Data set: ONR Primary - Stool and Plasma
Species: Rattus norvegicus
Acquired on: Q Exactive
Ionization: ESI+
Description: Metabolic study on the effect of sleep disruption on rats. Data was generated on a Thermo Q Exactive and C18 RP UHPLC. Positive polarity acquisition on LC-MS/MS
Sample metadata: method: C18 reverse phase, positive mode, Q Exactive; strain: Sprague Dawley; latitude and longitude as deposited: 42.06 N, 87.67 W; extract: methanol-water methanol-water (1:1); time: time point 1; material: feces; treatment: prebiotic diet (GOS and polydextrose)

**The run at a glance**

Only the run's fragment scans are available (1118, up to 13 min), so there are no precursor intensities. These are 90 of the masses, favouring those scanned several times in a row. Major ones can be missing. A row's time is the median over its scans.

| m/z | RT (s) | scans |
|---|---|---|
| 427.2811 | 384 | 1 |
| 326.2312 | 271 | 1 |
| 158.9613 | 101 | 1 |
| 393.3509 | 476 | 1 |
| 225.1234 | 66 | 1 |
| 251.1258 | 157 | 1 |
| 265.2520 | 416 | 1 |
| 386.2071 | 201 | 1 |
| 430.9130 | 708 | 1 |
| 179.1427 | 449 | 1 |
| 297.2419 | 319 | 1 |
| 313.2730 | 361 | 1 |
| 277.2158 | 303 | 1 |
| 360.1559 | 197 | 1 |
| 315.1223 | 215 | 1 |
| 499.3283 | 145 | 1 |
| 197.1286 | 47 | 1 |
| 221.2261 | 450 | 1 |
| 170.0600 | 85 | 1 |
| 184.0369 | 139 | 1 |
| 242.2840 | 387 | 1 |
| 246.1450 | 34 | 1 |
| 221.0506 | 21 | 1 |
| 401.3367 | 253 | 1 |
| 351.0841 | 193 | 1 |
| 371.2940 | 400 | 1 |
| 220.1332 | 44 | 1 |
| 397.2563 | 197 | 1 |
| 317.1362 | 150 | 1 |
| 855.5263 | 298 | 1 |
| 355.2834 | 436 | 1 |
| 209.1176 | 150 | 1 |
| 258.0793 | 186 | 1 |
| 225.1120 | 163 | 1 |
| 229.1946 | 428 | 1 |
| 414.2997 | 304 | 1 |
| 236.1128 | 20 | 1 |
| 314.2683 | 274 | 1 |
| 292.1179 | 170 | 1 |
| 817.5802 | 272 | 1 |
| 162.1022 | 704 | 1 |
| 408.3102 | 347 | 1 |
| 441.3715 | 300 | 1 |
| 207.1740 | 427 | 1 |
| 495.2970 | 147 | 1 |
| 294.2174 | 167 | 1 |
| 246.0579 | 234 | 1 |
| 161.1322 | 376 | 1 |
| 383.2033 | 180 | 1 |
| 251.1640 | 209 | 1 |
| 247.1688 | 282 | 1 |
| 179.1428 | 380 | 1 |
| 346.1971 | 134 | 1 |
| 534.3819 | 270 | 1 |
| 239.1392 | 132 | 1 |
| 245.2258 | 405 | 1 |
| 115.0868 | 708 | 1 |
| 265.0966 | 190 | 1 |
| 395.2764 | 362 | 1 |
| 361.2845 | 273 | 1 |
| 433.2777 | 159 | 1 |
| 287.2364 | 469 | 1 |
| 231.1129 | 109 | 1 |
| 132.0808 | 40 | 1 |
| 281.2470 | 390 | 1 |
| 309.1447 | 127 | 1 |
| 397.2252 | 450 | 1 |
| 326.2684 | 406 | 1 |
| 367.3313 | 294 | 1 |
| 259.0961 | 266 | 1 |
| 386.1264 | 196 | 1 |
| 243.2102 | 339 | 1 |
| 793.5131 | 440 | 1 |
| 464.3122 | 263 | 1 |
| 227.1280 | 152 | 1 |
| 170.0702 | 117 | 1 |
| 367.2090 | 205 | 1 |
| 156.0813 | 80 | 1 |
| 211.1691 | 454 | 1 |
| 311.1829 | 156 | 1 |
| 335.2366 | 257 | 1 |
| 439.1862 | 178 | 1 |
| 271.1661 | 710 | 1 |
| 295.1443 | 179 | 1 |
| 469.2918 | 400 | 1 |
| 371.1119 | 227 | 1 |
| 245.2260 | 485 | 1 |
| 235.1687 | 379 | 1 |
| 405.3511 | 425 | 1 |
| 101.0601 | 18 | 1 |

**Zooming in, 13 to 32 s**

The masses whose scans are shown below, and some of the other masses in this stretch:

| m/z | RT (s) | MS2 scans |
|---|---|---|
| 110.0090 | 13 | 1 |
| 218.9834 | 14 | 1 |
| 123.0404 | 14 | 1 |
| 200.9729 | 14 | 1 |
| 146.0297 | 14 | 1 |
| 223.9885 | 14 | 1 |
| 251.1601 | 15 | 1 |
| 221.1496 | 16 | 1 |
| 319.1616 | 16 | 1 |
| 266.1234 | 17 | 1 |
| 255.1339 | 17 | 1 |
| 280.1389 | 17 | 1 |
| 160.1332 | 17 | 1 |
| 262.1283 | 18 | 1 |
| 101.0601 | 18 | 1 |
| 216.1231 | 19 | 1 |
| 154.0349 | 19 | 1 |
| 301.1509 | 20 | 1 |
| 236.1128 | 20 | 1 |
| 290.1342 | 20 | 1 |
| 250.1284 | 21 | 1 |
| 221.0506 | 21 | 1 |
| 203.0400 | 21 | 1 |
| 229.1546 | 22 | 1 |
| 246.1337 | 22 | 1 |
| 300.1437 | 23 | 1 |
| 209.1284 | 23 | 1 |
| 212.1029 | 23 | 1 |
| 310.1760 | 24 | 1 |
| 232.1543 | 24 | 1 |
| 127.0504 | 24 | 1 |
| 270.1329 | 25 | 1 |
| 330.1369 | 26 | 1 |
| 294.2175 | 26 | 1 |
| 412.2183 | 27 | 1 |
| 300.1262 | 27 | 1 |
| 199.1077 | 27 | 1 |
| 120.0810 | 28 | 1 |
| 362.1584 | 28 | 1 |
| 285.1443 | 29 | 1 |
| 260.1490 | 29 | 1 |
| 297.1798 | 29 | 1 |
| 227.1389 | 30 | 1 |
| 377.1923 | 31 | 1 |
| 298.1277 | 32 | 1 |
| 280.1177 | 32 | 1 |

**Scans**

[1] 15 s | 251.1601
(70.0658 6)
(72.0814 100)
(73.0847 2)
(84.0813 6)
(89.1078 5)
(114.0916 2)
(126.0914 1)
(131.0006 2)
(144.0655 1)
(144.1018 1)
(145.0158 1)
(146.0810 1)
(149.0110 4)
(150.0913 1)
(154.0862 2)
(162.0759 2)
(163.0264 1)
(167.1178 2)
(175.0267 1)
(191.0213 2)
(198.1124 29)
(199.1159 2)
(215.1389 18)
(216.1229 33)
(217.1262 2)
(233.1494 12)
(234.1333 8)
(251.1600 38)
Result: Ion C10H23N2O5+, likely [M+H]+ of C10H22N2O5; structure open. Estimated probability 1.00.
Structure candidates for C10H22N2O5 [M+H]+, most likely first:
  NCCCCNCC(=O)C(O)C(O)C(O)CO (in silico), p=5%
  NCCCCNC1C(O)OC(CO)C(O)C1O (in silico), p=4%
  NCCCCNCC1(O)OC(CO)C(O)C1O (in silico), p=4%
  NCCCCNC(C=O)C(O)C(O)C(O)CO (in silico), p=3%
  something else, p=84%
Annotated peaks:
  251.1600 = C10H23N2O5+ precursor
  234.1333 = C10H20NO5+
  233.1494 = C10H21N2O4+
  216.1229 = C10H18NO4+
  215.1389 = C10H19N2O3+
  198.1124 = C10H16NO3+
  89.1078 = C4H13N2+
  84.0813 = C5H10N+
  72.0814 = C4H10N+
  70.0658 = C4H8N+

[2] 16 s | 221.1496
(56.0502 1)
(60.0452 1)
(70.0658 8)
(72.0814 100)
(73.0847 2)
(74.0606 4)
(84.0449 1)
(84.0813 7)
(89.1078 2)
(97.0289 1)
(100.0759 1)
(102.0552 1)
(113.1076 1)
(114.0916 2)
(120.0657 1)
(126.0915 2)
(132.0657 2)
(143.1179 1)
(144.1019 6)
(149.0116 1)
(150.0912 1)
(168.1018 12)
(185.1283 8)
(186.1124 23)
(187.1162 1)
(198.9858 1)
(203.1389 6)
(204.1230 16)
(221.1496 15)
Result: Ion C9H21N2O4+, likely [M+H]+ of C9H20N2O4; structure open. Estimated probability 0.99.
Structure candidates for C9H20N2O4 [M+H]+, most likely first:
  NCCCCNCC(=O)C(O)C(O)CO (in silico), p=18%
  2-(4-aminobutylamino)oxane-3,4,5-triol, NCCCCNC1OCC(O)C(O)C1O, p=7%
  something else, p=75%
Annotated peaks:
  221.1496 = C9H21N2O4+ precursor
  204.1230 = C9H18NO4+
  203.1389 = C9H19N2O3+
  186.1124 = C9H16NO3+
  185.1283 = C9H17N2O2+
  168.1018 = C9H14NO2+
  144.1019 = C7H14NO2+
  84.0813 = C5H10N+
  74.0606 = C3H8NO+
  72.0814 = C4H10N+
  70.0658 = C4H8N+

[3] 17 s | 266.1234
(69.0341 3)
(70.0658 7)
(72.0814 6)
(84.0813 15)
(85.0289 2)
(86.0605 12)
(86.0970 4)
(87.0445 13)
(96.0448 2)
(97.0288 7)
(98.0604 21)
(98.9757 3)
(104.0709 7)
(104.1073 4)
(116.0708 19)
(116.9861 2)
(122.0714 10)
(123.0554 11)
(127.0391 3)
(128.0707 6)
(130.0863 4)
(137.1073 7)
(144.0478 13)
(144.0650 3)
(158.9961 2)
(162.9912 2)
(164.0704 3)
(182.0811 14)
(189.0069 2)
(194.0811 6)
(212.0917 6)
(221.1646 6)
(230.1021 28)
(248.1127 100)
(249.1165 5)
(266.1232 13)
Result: Ion C10H20NO7+, likely [M+H]+ of C10H19NO7; structure open. Estimated probability 0.97.
Structure candidates for C10H19NO7 [M+H]+, most likely first:
  1-[(3-carboxypropyl)amino]-1-deoxy-fructofuranose, O=C(O)CCCNCC1(O)OC(CO)C(O)C1O, p=30%
  O=C(O)CCCNCC1(O)OCC(O)C(O)C1O, p=9%
  O=C(O)CCCNC1C(O)OC(CO)C(O)C1O, p=6%
  O=C(O)CCCNCC(=O)C(O)C(O)C(O)CO, p=4%
  O=C(O)CCCNCC1OC(O)(CO)C(O)C1O, p=3%
  something else, p=48%
Annotated peaks:
  266.1232 = C10H20NO7+ precursor
  248.1127 = C10H18NO6+
  230.1021 = C10H16NO5+
  212.0917 = C10H14NO4+
  194.0811 = C10H12NO3+
  182.0811 = C9H12NO3+
  128.0707 = C6H10NO2+
  116.0708 = C5H10NO2+
  104.1073 = C5H14NO+
  104.0709 = C4H10NO2+
  98.0604 = C5H8NO+
  97.0288 = C5H5O2+
  87.0445 = C4H7O2+
  86.0605 = C4H8NO+
  84.0813 = C5H10N+
  72.0814 = C4H10N+
  70.0658 = C4H8N+

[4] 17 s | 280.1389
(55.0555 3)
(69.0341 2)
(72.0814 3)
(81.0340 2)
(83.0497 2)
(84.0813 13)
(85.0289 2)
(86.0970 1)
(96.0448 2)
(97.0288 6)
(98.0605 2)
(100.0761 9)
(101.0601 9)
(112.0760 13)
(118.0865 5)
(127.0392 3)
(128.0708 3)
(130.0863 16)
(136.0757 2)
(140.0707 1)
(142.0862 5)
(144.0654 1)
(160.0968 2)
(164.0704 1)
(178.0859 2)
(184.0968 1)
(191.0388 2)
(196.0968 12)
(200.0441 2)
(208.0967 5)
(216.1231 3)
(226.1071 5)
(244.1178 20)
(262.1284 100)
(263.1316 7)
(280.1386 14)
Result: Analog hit: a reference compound | CC(CO)NC(C=O)C(O)C(O)C(O)CO | [M+H]+ | delta +42.0106 | +C2H2O. Ion C11H22NO7+, neutral C11H21NO7. The link is tentative.
Annotated peaks:
  280.1386 = C11H22NO7+ precursor
  262.1284 = C11H20NO6+
  244.1178 = C11H18NO5+
  226.1071 = C11H16NO4+
  216.1231 = C10H18NO4+
  208.0967 = C11H14NO3+
  196.0968 = C10H14NO3+
  184.0968 = C9H14NO3+
  160.0968 = C7H14NO3+
  144.0654 = C6H10NO3+
  142.0862 = C7H12NO2+
  140.0707 = C7H10NO2+
  130.0863 = C6H12NO2+
  128.0708 = C6H10NO2+
  127.0392 = C6H7O3+
  118.0865 = C5H12NO2+
  112.0760 = C6H10NO+
  100.0761 = C5H10NO+
  98.0605 = C5H8NO+
  97.0288 = C5H5O2+
  85.0289 = C4H5O2+
  84.0813 = C5H10N+

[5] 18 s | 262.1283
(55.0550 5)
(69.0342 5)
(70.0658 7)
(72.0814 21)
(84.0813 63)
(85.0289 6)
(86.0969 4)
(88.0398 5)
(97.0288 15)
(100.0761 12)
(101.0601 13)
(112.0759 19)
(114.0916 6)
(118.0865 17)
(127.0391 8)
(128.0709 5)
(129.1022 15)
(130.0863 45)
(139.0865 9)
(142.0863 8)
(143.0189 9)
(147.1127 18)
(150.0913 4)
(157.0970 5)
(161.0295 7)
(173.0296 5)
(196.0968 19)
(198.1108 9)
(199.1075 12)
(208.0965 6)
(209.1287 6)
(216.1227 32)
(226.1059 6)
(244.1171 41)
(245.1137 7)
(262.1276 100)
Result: Appears at about the same time as scan 4, and the two masses fit one molecule, C11H21NO7, as [M+H]+ there and [M+H-H2O]+ here. That would make the ion C11H20NO6+.
Structure candidates for C11H21NO7 [M+H-H2O]+, most likely first:
  CC(C)C(NCC(=O)C(O)C(O)C(O)CO)C(=O)O, p=9%
  N-(1-Deoxy-1-fructosyl)valine, CC(C)C(NCC1(O)OC(CO)C(O)C1O)C(=O)O, p=4%
  something else, p=87%
Annotated peaks:
  262.1276 = C11H20NO6+ precursor
  216.1227 = C10H18NO4+
  208.0965 = C11H14NO3+
  196.0968 = C10H14NO3+
  150.0913 = C9H12NO+
  142.0863 = C7H12NO2+
  130.0863 = C6H12NO2+
  128.0709 = C6H10NO2+
  127.0391 = C6H7O3+
  118.0865 = C5H12NO2+
  114.0916 = C6H12NO+
  112.0759 = C6H10NO+
  101.0601 = C5H9O2+
  100.0761 = C5H10NO+
  97.0288 = C5H5O2+
  88.0398 = C3H6NO2+
  86.0969 = C5H12N+
  85.0289 = C4H5O2+
  84.0813 = C5H10N+
  72.0814 = C4H10N+
  70.0658 = C4H8N+
  69.0342 = C4H5O+
  55.0550 = C4H7+

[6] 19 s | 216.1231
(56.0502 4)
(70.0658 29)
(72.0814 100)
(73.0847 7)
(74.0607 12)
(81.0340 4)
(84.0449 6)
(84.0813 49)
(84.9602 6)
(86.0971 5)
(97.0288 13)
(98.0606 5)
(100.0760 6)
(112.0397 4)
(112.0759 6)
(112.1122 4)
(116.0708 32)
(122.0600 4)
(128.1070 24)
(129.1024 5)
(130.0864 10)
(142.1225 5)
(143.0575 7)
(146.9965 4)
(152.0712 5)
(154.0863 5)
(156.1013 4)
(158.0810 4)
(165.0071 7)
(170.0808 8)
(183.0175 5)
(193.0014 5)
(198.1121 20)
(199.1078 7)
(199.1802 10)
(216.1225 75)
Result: Ion formula C10H18NO4+; adduct and structure open. Estimated probability 1.00.
Annotated peaks:
  216.1225 = C10H18NO4+ precursor
  198.1121 = C10H16NO3+
  170.0808 = C8H12NO3+
  158.0810 = C7H12NO3+
  154.0863 = C8H12NO2+
  152.0712 = C8H10NO2+
  142.1225 = C8H16NO+
  130.0864 = C6H12NO2+
  128.1070 = C7H14NO+
  122.0600 = C7H8NO+
  116.0708 = C5H10NO2+
  112.0759 = C6H10NO+
  100.0760 = C5H10NO+
  98.0606 = C5H8NO+
  97.0288 = C5H5O2+
  86.0971 = C5H12N+
  84.0813 = C5H10N+
  84.0449 = C4H6NO+
  81.0340 = C5H5O+
  74.0607 = C3H8NO+
  72.0814 = C4H10N+
  70.0658 = C4H8N+
  56.0502 = C3H6N+

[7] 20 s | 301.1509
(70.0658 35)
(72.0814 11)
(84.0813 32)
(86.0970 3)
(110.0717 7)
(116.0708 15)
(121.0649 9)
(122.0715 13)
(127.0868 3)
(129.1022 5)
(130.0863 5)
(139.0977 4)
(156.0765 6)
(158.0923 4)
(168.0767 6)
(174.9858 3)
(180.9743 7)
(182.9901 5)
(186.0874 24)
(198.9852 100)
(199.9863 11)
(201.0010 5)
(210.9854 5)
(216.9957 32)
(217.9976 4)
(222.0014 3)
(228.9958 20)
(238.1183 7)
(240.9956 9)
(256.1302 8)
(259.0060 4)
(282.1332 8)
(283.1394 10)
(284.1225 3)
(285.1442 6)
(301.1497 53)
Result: Ion C12H21N4O5+, likely [M+H]+ of C12H20N4O5; structure open.

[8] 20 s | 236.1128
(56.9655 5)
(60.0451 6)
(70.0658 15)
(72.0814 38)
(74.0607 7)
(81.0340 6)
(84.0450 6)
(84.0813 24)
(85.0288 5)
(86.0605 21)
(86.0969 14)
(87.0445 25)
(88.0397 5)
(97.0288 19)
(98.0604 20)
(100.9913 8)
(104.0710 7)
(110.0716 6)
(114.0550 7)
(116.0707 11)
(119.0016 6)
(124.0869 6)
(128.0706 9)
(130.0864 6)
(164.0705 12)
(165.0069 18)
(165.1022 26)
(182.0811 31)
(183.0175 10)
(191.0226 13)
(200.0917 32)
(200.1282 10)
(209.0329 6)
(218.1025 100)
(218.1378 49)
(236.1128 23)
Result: Ion C9H18NO6+, likely [M+H]+ of C9H17NO6; structure open. Estimated probability 0.91.
Annotated peaks:
  236.1128 = C9H18NO6+ precursor
  218.1025 = C9H16NO5+
  200.0917 = C9H14NO4+
  182.0811 = C9H12NO3+
  164.0705 = C9H10NO2+
  130.0864 = C6H12NO2+
  128.0706 = C6H10NO2+
  116.0707 = C5H10NO2+
  114.0550 = C5H8NO2+
  104.0710 = C4H10NO2+
  98.0604 = C5H8NO+
  97.0288 = C5H5O2+
  88.0397 = C3H6NO2+
  87.0445 = C4H7O2+
  86.0969 = C5H12N+
  86.0605 = C4H8NO+
  85.0288 = C4H5O2+
  84.0813 = C5H10N+
  84.0450 = C4H6NO+
  81.0340 = C5H5O+
  74.0607 = C3H8NO+
  72.0814 = C4H10N+
  70.0658 = C4H8N+
  60.0451 = C2H6NO+

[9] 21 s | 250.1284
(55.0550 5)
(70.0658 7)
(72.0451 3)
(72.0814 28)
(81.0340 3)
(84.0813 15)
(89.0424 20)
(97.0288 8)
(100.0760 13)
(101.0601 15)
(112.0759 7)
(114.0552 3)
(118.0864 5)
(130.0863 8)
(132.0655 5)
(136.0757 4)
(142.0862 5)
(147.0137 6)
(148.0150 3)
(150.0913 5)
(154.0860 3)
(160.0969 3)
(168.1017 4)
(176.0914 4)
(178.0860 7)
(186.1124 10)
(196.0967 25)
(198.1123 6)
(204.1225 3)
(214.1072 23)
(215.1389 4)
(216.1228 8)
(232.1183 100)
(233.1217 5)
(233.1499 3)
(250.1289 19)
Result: Ion C10H20NO6+, likely [M+H]+ of C10H19NO6; structure open. Estimated probability 0.91.
Structure candidates for C10H19NO6 [M+H]+, most likely first:
  CC(C)C(NCC1(O)OCC(O)C1O)C(=O)O (in silico), p=12%
  CC(C)C(NCC(=O)C(O)C(O)CO)C(=O)O, p=8%
  something else, p=80%
Annotated peaks:
  250.1289 = C10H20NO6+ precursor
  232.1183 = C10H18NO5+
  214.1072 = C10H16NO4+
  196.0967 = C10H14NO3+
  186.1124 = C9H16NO3+
  178.0860 = C10H12NO2+
  176.0914 = C7H14NO4+
  168.1017 = C9H14NO2+
  150.0913 = C9H12NO+
  142.0862 = C7H12NO2+
  136.0757 = C8H10NO+
  132.0655 = C5H10NO3+
  130.0863 = C6H12NO2+
  118.0864 = C5H12NO2+
  112.0759 = C6H10NO+
  101.0601 = C5H9O2+
  100.0760 = C5H10NO+
  97.0288 = C5H5O2+
  84.0813 = C5H10N+
  72.0814 = C4H10N+
  70.0658 = C4H8N+
  55.0550 = C4H7+

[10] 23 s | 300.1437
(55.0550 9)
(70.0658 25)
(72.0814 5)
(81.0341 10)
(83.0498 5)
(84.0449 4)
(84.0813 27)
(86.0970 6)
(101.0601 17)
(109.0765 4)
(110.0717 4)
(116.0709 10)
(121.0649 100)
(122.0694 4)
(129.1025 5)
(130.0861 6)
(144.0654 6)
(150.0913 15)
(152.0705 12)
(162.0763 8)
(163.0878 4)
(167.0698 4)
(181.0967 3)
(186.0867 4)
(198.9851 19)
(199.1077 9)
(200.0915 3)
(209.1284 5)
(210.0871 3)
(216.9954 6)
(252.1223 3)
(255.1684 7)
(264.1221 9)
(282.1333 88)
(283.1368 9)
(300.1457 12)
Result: Ion C14H22NO6+, likely [M+H]+ of C14H21NO6; structure open. Estimated probability 0.71.
Annotated peaks:
  300.1457 = C14H22NO6+ precursor
  282.1333 = C14H20NO5+
  167.0698 = C9H11O3+
  162.0763 = C6H12NO4+
  152.0705 = C8H10NO2+
  150.0913 = C9H12NO+
  144.0654 = C6H10NO3+
  130.0861 = C6H12NO2+
  121.0649 = C8H9O+
  116.0709 = C5H10NO2+
  101.0601 = C5H9O2+
  86.0970 = C5H12N+
  84.0813 = C5H10N+
  83.0498 = C5H7O+
  81.0341 = C5H5O+
  72.0814 = C4H10N+
  70.0658 = C4H8N+
  55.0550 = C4H7+

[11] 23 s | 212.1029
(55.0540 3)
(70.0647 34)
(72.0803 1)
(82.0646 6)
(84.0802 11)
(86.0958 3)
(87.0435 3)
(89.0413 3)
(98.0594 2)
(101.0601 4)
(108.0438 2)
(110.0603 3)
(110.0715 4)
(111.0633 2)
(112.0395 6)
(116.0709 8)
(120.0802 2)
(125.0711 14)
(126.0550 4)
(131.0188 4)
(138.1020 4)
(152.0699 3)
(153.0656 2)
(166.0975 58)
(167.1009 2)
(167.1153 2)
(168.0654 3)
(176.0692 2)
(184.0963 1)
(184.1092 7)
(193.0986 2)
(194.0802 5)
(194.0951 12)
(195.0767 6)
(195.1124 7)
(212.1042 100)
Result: Ion formula C9H14N3O3+; adduct and structure open. Estimated probability 0.98.
Annotated peaks:
  212.1042 = C9H14N3O3+ precursor
  195.0767 = C9H11N2O3+
  184.1092 = C8H14N3O2+
  168.0654 = C8H10NO3+
  166.0975 = C8H12N3O+
  152.0699 = C8H10NO2+
  138.1020 = C7H12N3+
  126.0550 = C6H8NO2+
  125.0711 = C6H9N2O+
  116.0709 = C5H10NO2+
  112.0395 = C5H6NO2+
  110.0715 = C5H8N3+
  110.0603 = C6H8NO+
  101.0601 = C5H9O2+
  87.0435 = C4H7O2+
  86.0958 = C5H12N+
  84.0802 = C5H10N+
  82.0646 = C5H8N+
  70.0647 = C4H8N+
  55.0540 = C4H7+

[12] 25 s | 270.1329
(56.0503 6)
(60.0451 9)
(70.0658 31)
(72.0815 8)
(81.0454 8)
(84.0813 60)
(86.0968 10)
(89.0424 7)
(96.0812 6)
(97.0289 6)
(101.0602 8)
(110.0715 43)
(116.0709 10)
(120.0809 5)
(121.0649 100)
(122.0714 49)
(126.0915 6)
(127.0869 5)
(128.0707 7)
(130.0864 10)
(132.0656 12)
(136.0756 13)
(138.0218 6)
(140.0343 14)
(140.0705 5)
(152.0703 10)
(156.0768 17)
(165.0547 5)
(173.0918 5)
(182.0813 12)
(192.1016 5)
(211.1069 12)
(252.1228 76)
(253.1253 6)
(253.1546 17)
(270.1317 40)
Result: Tentative composition C13H20NO5+. Estimated probability 0.54.
Annotated peaks:
  270.1317 = C13H20NO5+ precursor
  252.1228 = C13H18NO4+
  192.1016 = C11H14NO2+
  182.0813 = C9H12NO3+
  165.0547 = C9H9O3+
  152.0703 = C8H10NO2+
  140.0705 = C7H10NO2+
  140.0343 = C6H6NO3+
  136.0756 = C8H10NO+
  132.0656 = C5H10NO3+
  130.0864 = C6H12NO2+
  128.0707 = C6H10NO2+
  126.0915 = C7H12NO+
  121.0649 = C8H9O+
  120.0809 = C8H10N+
  116.0709 = C5H10NO2+
  101.0602 = C5H9O2+
  97.0289 = C5H5O2+
  96.0812 = C6H10N+
  86.0968 = C5H12N+
  84.0813 = C5H10N+
  72.0815 = C4H10N+
  70.0658 = C4H8N+
  60.0451 = C2H6NO+
  56.0503 = C3H6N+

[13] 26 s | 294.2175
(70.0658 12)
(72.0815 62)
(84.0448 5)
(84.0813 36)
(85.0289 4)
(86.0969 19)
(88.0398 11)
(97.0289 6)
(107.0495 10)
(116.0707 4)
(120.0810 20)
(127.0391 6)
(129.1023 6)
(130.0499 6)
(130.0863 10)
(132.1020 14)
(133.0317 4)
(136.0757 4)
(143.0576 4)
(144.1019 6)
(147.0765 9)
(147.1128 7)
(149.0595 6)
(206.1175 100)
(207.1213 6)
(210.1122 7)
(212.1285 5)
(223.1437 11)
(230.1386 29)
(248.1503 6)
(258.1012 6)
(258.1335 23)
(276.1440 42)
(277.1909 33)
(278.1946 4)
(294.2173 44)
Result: Ion C16H28N3O2+, likely [M+H]+ of C16H27N3O2; structure open. Estimated probability 0.90.
Structure candidates for C16H27N3O2 [M+H]+, most likely first:
  NCCCCNCCCNC(=O)CCc1ccc(O)cc1 (in silico), p=17%
  NCCCNCCCCNC(=O)CCc1ccc(O)cc1 (in silico), p=5%
  something else, p=78%
Annotated peaks:
  294.2173 = C16H28N3O2+ precursor
  277.1909 = C16H25N2O2+
  223.1437 = C12H19N2O2+
  206.1175 = C12H16NO2+
  149.0595 = C9H9O2+
  147.1128 = C6H15N2O2+
  144.1019 = C7H14NO2+
  132.1020 = C6H14NO2+
  130.0863 = C6H12NO2+
  129.1023 = C6H13N2O+
  120.0810 = C8H10N+
  107.0495 = C7H7O+
  97.0289 = C5H5O2+
  88.0398 = C3H6NO2+
  86.0969 = C5H12N+
  84.0813 = C5H10N+
  84.0448 = C4H6NO+
  72.0815 = C4H10N+
  70.0658 = C4H8N+

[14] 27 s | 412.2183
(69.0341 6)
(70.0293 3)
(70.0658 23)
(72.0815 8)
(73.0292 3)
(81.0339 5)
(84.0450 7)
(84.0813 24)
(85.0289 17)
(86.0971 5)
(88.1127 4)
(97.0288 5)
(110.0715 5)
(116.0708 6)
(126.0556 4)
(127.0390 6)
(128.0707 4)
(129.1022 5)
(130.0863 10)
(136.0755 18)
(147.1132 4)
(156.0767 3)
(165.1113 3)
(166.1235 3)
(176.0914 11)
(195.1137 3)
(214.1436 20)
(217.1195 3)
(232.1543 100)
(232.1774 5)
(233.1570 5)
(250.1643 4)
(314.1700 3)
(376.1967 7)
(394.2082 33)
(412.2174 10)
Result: Ion C17H34NO10+, likely [M+H]+ of C17H33NO10; structure open. Estimated probability 0.75.
Annotated peaks:
  412.2174 = C17H34NO10+ precursor
  394.2082 = C17H32NO9+
  376.1967 = C17H30NO8+
  250.1643 = C11H24NO5+
  232.1543 = C11H22NO4+
  214.1436 = C11H20NO3+
  176.0914 = C7H14NO4+
  136.0755 = C8H10NO+
  130.0863 = C6H12NO2+
  127.0390 = C6H7O3+
  126.0556 = C6H8NO2+
  116.0708 = C5H10NO2+
  97.0288 = C5H5O2+
  88.1127 = C5H14N+
  86.0971 = C5H12N+
  85.0289 = C4H5O2+
  84.0813 = C5H10N+
  84.0450 = C4H6NO+
  81.0339 = C5H5O+
  72.0815 = C4H10N+
  70.0658 = C4H8N+
  69.0341 = C4H5O+

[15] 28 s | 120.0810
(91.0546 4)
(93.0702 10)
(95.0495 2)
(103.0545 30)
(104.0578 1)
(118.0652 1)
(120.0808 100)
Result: Ion formula C8H10N+; adduct and structure open. May be an in-source fragment. Estimated probability 1.00.
Annotated peaks:
  120.0808 = C8H10N+ precursor
  103.0545 = C8H7+
  93.0702 = C7H9+
  91.0546 = C7H7+

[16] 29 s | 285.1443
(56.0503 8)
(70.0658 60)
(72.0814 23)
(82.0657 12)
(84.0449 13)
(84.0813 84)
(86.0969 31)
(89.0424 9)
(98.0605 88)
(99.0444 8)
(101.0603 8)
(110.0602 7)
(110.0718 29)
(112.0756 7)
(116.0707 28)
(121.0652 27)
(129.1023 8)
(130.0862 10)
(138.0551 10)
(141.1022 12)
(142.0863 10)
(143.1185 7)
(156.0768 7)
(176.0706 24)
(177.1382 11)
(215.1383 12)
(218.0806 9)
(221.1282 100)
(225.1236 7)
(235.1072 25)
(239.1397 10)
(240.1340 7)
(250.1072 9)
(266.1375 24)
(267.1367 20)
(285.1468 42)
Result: Ion formula C13H21N2O5+; adduct and structure open. Estimated probability 0.97.
Annotated peaks:
  285.1468 = C13H21N2O5+ precursor
  250.1072 = C13H16NO4+
  239.1397 = C12H19N2O3+
  235.1072 = C12H15N2O3+
  225.1236 = C11H17N2O3+
  221.1282 = C12H17N2O2+
  218.0806 = C12H12NO3+
  177.1382 = C11H17N2+
  176.0706 = C10H10NO2+
  143.1185 = C7H15N2O+
  142.0863 = C7H12NO2+
  141.1022 = C7H13N2O+
  138.0551 = C7H8NO2+
  130.0862 = C6H12NO2+
  129.1023 = C6H13N2O+
  121.0652 = C8H9O+
  116.0707 = C5H10NO2+
  110.0602 = C6H8NO+
  101.0603 = C5H9O2+
  99.0444 = C5H7O2+
  98.0605 = C5H8NO+
  86.0969 = C5H12N+
  84.0813 = C5H10N+
  84.0449 = C4H6NO+
  82.0657 = C5H8N+
  72.0814 = C4H10N+
  70.0658 = C4H8N+
  56.0503 = C3H6N+

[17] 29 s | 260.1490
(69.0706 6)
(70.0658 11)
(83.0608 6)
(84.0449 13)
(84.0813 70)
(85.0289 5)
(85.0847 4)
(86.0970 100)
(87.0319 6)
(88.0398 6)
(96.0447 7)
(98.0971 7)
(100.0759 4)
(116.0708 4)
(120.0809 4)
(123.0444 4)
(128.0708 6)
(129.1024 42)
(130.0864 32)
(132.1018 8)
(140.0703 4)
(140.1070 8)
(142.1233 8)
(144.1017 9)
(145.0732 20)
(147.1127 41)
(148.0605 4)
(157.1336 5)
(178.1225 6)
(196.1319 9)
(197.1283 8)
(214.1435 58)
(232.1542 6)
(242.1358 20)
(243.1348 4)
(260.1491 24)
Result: Tentative composition C12H22NO5+. Estimated probability 0.74.
Annotated peaks:
  260.1491 = C12H22NO5+ precursor
  232.1542 = C11H22NO4+
  214.1435 = C11H20NO3+
  178.1225 = C11H16NO+
  148.0605 = C5H10NO4+
  144.1017 = C7H14NO2+
  142.1233 = C8H16NO+
  140.1070 = C8H14NO+
  132.1018 = C6H14NO2+
  130.0864 = C6H12NO2+
  128.0708 = C6H10NO2+
  116.0708 = C5H10NO2+
  98.0971 = C6H12N+
  96.0447 = C5H6NO+
  88.0398 = C3H6NO2+
  86.0970 = C5H12N+
  85.0289 = C4H5O2+
  84.0813 = C5H10N+
  84.0449 = C4H6NO+
  70.0658 = C4H8N+
  69.0706 = C5H9+

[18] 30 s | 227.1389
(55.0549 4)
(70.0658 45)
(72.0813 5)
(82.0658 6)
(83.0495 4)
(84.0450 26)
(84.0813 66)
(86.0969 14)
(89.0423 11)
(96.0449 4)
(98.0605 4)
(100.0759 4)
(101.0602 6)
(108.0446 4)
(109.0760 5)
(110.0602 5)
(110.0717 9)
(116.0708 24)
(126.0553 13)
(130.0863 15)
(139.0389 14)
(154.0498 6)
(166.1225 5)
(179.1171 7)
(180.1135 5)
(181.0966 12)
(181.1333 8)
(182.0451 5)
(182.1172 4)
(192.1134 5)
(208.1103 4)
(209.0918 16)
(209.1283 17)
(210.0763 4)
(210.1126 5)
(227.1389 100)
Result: Ion C11H19N2O3+, likely [M+H]+ of C11H18N2O3; structure open. Estimated probability 0.89. Likely class: Carboxylic acids and derivatives.
Structure candidates for C11H18N2O3 [M+H]+, most likely first:
  1-(piperidine-2-carbonyl)pyrrolidine-2-carboxylic acid, O=C(O)C1CCCN1C(=O)C1CCCCN1, p=6%
  NC1(C(=O)N2CCCC2C(=O)O)CCCC1, p=5%
  something else, p=89%
Annotated peaks:
  227.1389 = C11H19N2O3+ precursor
  210.1126 = C11H16NO3+
  209.1283 = C11H17N2O2+
  182.1172 = C10H16NO2+
  181.1333 = C10H17N2O+
  181.0966 = C9H13N2O2+
  166.1225 = C10H16NO+
  154.0498 = C7H8NO3+
  139.0389 = C7H7O3+
  130.0863 = C6H12NO2+
  126.0553 = C6H8NO2+
  116.0708 = C5H10NO2+
  110.0602 = C6H8NO+
  109.0760 = C6H9N2+
  108.0446 = C6H6NO+
  101.0602 = C5H9O2+
  100.0759 = C5H10NO+
  98.0605 = C5H8NO+
  96.0449 = C5H6NO+
  86.0969 = C5H12N+
  84.0813 = C5H10N+
  84.0450 = C4H6NO+
  83.0495 = C5H7O+
  82.0658 = C5H8N+
  72.0813 = C4H10N+
  70.0658 = C4H8N+
  55.0549 = C4H7+

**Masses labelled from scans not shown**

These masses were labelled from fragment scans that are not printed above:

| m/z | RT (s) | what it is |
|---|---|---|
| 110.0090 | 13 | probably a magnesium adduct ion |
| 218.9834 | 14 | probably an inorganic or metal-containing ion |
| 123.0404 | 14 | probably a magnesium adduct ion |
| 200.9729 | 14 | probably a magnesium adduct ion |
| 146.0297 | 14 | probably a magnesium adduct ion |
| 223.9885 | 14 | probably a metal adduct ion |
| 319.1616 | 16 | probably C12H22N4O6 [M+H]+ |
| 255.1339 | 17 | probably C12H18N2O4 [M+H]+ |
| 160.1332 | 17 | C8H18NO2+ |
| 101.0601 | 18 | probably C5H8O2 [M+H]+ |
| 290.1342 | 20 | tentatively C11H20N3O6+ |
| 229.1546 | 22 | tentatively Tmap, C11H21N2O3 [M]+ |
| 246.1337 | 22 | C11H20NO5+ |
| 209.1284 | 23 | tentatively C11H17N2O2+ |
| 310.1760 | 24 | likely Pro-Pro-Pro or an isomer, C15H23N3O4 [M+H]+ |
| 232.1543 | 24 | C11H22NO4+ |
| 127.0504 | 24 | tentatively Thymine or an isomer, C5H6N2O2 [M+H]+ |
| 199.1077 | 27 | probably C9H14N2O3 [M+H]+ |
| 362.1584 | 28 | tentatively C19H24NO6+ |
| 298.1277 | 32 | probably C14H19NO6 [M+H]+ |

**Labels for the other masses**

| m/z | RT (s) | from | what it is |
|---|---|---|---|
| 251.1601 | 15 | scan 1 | probably C10H22N2O5 [M+H]+ |
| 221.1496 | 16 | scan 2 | probably C9H20N2O4 [M+H]+ |
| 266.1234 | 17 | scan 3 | probably C10H19NO7 [M+H]+ |
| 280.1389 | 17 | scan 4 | probably C11H21NO7 [M+H]+ |
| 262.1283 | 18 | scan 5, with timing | probably [M+H-H2O]+ of the molecule that gives 280.1389 (C11H21NO7) |
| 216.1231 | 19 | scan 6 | C10H18NO4+ |
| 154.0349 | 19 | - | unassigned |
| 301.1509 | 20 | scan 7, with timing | probably [M+H-H2O]+ of the molecule that gives 319.1616 (C12H22N4O6) |
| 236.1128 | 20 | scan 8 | probably C9H17NO6 [M+H]+ |
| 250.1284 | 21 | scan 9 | probably C10H19NO6 [M+H]+ |
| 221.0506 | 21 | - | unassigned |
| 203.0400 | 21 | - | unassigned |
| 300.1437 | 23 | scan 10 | probably C14H21NO6 [M+H]+ |
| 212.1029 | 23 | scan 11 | C9H14N3O3+ |
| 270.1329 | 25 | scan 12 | tentatively C13H20NO5+ |
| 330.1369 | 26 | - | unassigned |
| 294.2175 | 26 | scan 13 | probably C16H27N3O2 [M+H]+ |
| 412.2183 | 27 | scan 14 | probably C17H33NO10 [M+H]+ |
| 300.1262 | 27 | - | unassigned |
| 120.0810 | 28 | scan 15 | C8H10N+ |
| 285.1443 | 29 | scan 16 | C13H21N2O5+ |
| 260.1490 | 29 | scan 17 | tentatively C12H22NO5+ |
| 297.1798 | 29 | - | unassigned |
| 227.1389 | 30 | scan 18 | probably C11H18N2O3 [M+H]+ |
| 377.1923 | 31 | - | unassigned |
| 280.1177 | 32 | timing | probably [M+H-H2O]+ of the molecule that gives 298.1277 (C14H19NO6) |

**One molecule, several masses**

- At 16 s, 2 masses probably come from one molecule, C12H22N4O6: 319.1616 [M+H]+ and 301.1509 [M+H-H2O]+.
- At 17 s, 2 masses probably come from one molecule, C11H21NO7: 280.1389 [M+H]+ and 262.1283 [M+H-H2O]+.
- At 32 s, 2 masses probably come from one molecule, C14H19NO6: 298.1277 [M+H]+ and 280.1177 [M+H-H2O]+.